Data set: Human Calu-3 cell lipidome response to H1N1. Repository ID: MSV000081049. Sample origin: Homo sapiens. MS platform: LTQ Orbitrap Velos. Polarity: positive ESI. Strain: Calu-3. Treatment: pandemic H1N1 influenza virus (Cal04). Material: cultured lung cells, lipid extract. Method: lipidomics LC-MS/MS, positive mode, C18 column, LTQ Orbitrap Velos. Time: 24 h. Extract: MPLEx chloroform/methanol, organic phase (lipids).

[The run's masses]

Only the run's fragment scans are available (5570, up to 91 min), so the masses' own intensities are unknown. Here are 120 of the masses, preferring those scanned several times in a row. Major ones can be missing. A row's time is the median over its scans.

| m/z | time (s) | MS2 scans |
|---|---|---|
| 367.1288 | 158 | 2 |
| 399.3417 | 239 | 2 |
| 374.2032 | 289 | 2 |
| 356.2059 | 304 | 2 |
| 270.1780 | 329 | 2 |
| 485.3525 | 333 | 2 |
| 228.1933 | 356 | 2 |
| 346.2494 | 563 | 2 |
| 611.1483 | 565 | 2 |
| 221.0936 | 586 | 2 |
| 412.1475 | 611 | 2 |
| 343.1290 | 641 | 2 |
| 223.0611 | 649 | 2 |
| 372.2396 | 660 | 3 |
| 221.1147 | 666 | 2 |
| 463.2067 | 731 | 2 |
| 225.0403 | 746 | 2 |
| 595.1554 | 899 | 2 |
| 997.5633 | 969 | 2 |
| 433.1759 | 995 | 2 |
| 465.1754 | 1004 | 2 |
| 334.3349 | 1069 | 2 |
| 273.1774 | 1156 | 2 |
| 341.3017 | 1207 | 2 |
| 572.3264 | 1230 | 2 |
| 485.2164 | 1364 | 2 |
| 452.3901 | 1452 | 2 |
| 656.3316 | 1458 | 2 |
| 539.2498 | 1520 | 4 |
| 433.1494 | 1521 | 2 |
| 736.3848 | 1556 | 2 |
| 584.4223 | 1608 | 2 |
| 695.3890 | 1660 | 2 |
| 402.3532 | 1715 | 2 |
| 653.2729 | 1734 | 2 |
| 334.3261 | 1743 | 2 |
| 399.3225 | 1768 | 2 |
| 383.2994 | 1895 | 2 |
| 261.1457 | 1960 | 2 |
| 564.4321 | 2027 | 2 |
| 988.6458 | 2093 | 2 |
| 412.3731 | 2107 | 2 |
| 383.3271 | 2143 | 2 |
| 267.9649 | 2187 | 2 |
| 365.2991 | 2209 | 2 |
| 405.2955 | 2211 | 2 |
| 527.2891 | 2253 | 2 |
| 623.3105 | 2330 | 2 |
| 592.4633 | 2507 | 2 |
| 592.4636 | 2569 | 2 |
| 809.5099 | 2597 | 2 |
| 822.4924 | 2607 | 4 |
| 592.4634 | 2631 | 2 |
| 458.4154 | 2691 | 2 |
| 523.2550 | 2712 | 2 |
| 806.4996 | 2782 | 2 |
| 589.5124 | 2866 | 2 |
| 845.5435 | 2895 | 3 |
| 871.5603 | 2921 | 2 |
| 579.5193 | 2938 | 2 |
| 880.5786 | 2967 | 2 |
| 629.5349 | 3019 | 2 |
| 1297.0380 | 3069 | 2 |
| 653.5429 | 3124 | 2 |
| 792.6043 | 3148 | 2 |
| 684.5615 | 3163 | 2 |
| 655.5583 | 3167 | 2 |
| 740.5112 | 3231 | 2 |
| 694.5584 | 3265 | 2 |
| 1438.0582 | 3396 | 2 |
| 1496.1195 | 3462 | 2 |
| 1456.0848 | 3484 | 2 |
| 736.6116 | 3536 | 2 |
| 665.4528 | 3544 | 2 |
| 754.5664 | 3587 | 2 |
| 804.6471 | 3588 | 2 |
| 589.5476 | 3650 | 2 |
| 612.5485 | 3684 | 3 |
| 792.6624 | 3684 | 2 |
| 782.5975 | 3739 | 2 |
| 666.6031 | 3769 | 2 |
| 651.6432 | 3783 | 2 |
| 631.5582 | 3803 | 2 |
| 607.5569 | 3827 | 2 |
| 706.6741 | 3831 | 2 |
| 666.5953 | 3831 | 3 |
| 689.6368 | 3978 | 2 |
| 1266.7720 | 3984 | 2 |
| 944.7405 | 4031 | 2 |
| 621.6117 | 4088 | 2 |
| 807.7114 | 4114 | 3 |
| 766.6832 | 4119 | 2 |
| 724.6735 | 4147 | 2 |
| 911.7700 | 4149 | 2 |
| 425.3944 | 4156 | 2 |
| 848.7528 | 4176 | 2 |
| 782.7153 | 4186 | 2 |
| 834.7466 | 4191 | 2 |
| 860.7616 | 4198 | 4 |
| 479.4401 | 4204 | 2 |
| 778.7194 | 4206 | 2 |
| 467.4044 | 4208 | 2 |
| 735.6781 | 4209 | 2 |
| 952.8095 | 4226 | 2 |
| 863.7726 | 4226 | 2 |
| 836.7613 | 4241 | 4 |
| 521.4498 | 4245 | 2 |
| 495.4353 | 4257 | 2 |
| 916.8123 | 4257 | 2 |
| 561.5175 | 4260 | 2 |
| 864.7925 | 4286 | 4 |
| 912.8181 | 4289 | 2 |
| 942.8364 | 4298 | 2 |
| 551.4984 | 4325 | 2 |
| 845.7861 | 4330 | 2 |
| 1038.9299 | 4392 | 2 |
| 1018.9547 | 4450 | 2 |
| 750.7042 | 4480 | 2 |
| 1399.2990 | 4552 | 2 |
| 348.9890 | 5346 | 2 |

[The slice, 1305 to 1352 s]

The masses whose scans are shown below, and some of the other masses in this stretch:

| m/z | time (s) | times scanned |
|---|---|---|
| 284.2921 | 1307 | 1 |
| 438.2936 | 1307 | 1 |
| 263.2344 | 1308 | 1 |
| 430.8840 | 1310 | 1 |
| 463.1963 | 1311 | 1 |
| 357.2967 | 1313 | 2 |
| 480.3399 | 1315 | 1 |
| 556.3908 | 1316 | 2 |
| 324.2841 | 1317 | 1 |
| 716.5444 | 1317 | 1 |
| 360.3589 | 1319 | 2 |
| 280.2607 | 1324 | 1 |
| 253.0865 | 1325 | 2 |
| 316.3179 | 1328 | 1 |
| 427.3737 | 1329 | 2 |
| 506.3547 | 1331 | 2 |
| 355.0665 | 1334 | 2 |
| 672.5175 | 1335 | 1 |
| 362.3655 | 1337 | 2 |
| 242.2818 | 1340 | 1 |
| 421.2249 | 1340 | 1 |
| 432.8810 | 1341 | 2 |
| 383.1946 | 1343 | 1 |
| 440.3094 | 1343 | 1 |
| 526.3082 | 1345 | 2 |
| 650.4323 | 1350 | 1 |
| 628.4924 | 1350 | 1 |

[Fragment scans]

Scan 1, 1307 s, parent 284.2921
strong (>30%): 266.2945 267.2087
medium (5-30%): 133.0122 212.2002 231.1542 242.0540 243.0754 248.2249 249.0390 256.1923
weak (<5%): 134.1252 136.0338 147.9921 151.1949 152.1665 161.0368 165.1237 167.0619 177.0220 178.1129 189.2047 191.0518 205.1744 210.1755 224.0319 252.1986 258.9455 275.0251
Ion formula probably C18H38NO+. May be an in-source fragment. Much of the strong signal is not assigned to this ion.

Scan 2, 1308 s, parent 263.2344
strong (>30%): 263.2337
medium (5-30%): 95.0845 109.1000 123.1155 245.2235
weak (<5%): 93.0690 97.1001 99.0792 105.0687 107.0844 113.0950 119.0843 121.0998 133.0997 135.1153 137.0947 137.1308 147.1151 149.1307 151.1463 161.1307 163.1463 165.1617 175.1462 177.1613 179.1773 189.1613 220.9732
Ion formula C18H31O+; adduct and structure open. Likely class: Fatty Acyls.

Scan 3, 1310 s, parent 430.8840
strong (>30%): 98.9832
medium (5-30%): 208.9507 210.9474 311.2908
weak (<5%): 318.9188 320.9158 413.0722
Likely inorganic or metal-containing ion.

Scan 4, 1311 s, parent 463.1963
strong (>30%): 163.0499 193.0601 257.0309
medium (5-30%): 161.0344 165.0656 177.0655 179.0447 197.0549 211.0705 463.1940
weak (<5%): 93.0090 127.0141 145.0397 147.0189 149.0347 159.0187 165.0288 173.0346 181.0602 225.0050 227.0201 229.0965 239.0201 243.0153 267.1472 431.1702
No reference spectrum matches. Formula candidates: C21H37O7P2+ 0.28.

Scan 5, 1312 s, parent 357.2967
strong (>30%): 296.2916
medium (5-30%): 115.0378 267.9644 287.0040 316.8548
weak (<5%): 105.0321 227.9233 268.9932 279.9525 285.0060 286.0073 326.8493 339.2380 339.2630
Ion formula probably C21H41O4+. This scan alone may not settle the call.

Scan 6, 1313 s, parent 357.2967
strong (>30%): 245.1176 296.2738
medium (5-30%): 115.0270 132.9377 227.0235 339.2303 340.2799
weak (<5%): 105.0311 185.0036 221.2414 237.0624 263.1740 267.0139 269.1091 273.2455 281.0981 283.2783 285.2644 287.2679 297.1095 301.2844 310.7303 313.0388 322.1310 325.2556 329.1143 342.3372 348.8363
Ion formula C21H41O4+; adduct and structure open. This scan alone may not settle the call. Much of the strong signal is not assigned to this ion.

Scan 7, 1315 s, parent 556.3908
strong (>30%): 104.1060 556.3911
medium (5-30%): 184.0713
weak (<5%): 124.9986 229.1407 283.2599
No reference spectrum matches. Formula candidates: C29H54N3O7+ 0.11; C27H59NO8P+ 0.08. Fragments with one fitting formula: 104.1060 C5H14NO+.

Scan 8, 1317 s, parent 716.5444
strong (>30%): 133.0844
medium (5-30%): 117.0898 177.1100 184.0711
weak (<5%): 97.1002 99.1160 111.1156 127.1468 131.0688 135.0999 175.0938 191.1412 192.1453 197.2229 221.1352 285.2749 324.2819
[M+NH4]+ of C36H74O12; a weak lead is CCCCCCCCCCCCCCOCCOCCOCCOCCOCCOCCOCCOCCOCCOCCOCCO or something close to it. Likely class: Organooxygen compounds.

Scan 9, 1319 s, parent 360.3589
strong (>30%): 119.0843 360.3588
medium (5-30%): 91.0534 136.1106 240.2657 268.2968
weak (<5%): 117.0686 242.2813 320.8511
[M]+ of C25H46N; a weak lead is (4-ethylphenyl)methyl-dimethyl-tetradecylazanium, CCCCCCCCCCCCCC[N+](C)(C)Cc1ccc(CC)cc1 or something close to it. Likely class: Benzene and substituted derivatives.
Structure candidates for C25H46N [M]+, most likely first: (4-ethylphenyl)methyl-dimethyl-tetradecylazanium, CCCCCCCCCCCCCC[N+](C)(C)Cc1ccc(CC)cc1 (0.36); other (0.64)

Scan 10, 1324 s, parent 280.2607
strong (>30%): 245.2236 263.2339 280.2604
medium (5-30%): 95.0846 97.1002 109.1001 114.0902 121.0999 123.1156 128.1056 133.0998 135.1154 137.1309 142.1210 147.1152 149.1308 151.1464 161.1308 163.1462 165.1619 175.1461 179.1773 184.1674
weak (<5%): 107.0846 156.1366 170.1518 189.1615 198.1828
Probably FA 18:2 amide, C18H33NO, as [M+H]+.

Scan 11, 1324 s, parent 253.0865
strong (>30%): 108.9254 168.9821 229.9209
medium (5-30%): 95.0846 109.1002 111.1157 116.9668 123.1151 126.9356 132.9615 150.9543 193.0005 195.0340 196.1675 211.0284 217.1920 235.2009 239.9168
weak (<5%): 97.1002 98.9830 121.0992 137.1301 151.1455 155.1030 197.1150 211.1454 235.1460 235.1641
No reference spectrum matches. No formula scored well. Fragments with one fitting formula: 123.1151 C9H15+, 111.1157 C8H15+, 109.1002 C8H13+, 95.0846 C7H11+.

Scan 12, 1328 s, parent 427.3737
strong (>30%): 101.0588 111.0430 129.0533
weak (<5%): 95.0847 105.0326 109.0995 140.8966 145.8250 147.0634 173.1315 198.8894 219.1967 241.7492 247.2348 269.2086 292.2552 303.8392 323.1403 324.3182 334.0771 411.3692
Ion C26H51O4+, likely [M+H]+ of C26H50O4; structure open. Likely class: Fatty Acyls.
Structure candidates for C26H50O4 [M+H]+, most likely first: bis(8-methylnonyl) hexanedioate, CC(C)CCCCCCCOC(=O)CCCCC(=O)OCCCCCCCC(C)C (0.21); didecyl hexanedioate, CCCCCCCCCCOC(=O)CCCCC(=O)OCCCCCCCCCC (0.08); bis(5-methyl-2-propan-2-ylhexyl) hexanedioate, CC(C)CCC(COC(=O)CCCCC(=O)OCC(CCC(C)C)C(C)C)C(C)C (0.03); other (0.68)

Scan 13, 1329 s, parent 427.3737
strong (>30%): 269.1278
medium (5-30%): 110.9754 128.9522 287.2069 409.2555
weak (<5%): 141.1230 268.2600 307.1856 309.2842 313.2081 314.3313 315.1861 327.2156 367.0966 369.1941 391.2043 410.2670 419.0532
Ion formula C26H51O4+; adduct and structure open. This scan alone may not settle the call. Much of the strong signal is not assigned to this ion.

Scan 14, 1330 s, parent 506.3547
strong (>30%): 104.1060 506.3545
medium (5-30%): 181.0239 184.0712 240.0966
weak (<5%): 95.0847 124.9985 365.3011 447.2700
Ion C26H53NO6P+, likely [M+H]+ of C26H52NO6P; structure open. Likely class: Glycerophospholipids.

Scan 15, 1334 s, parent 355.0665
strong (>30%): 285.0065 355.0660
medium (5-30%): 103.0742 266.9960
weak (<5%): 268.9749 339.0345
Likely siloxane background ion.

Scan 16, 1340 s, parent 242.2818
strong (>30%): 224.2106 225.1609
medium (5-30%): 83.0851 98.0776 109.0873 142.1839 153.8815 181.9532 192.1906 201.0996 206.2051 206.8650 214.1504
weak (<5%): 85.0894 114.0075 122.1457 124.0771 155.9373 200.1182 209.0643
Ion formula probably C16H36N+. Much of the strong signal is not assigned to this ion.

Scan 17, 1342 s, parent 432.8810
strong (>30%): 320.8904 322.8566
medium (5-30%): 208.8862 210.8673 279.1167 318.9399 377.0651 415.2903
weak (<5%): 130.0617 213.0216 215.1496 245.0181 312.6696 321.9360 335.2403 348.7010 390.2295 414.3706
Likely inorganic or metal-containing ion. This scan alone may not settle the call.

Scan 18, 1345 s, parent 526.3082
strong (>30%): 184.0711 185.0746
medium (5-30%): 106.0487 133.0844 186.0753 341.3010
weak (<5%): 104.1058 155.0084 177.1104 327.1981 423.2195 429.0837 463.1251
Fragments: 341.3010 C21H41O3+, 184.0711 C5H15NO4P+, 133.0844 C6H13O3+, 106.0487 C3H8NO3+. Probably LPS 18:0, C24H48NO9P, as [M+H]+.

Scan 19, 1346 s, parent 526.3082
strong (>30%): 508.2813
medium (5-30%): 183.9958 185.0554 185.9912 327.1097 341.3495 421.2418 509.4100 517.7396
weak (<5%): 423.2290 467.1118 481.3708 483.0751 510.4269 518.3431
Ion formula C24H49NO9P+; adduct and structure open. This scan alone may not settle the call.

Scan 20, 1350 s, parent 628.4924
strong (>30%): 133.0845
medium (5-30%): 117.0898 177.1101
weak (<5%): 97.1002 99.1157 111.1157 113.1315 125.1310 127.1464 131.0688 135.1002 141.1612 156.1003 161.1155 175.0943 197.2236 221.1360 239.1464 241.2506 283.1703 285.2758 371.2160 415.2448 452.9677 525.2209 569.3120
Fragments: 177.1101 C8H17O4+, 133.0845 C6H13O3+, 117.0898 C6H13O2+. [M+NH4]+ of C32H66O10; a weak lead is CCCCCCCCCCCCCCOCCOCCOCCOCCOCCOCCOCCOCCOCCO or something close to it. Likely class: Organooxygen compounds.
Structure candidates for C32H66O10 [M+NH4]+, most likely first: CCCCCCCCCCCCCCOCCOCCOCCOCCOCCOCCOCCOCCOCCO (0.31); other (0.69)

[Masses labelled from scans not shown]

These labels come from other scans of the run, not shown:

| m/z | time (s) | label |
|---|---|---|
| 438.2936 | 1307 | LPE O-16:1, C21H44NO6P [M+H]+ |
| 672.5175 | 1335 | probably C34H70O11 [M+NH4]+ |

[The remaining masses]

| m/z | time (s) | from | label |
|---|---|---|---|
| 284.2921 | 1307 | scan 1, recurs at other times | tentatively C18H38NO+ (the spectrum may be mixed) (perhaps background, or a peak's tail) |
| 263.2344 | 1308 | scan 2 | C18H31O+ |
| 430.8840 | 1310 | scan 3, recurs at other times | probably an inorganic or metal-containing ion (perhaps background, or a peak's tail) |
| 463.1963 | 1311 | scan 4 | unknown |
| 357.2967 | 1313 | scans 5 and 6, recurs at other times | tentatively C21H41O4+ (perhaps background, or a peak's tail) |
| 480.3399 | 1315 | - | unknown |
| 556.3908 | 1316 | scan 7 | unknown |
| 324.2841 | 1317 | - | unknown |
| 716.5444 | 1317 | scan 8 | tentatively CCCCCCCCCCCCCCOCCOCCOCCOCCOCCOCCOCCOCCOCCOCCOCCO or an isomer, C36H74O12 [M+NH4]+, usually a lab contaminant |
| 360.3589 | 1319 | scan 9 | tentatively (4-ethylphenyl)methyl-dimethyl-tetradecylazanium or an isomer, C25H46N [M]+, usually a lab contaminant |
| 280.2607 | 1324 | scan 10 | likely FA 18:2 amide, C18H33NO [M+H]+ |
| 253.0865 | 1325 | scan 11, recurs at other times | unknown (perhaps background, or a peak's tail) |
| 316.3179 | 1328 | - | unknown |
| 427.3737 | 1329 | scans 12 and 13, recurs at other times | probably C26H50O4 [M+H]+ (perhaps background, or a peak's tail) |
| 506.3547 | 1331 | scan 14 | probably C26H52NO6P [M+H]+ |
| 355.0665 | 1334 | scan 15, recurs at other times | probably a siloxane background ion (perhaps background, or a peak's tail) |
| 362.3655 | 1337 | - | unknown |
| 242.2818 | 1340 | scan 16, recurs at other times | tentatively C16H36N+ (the spectrum may be mixed) (perhaps background, or a peak's tail) |
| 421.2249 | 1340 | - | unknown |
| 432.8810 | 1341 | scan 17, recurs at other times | probably an inorganic or metal-containing ion (perhaps background, or a peak's tail) |
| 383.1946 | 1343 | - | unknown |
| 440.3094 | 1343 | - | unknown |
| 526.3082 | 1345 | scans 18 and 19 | likely LPS 18:0, C24H48NO9P [M+H]+ |
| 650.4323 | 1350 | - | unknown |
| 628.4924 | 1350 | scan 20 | tentatively CCCCCCCCCCCCCCOCCOCCOCCOCCOCCOCCOCCOCCOCCO or an isomer, C32H66O10 [M+NH4]+, usually a lab contaminant |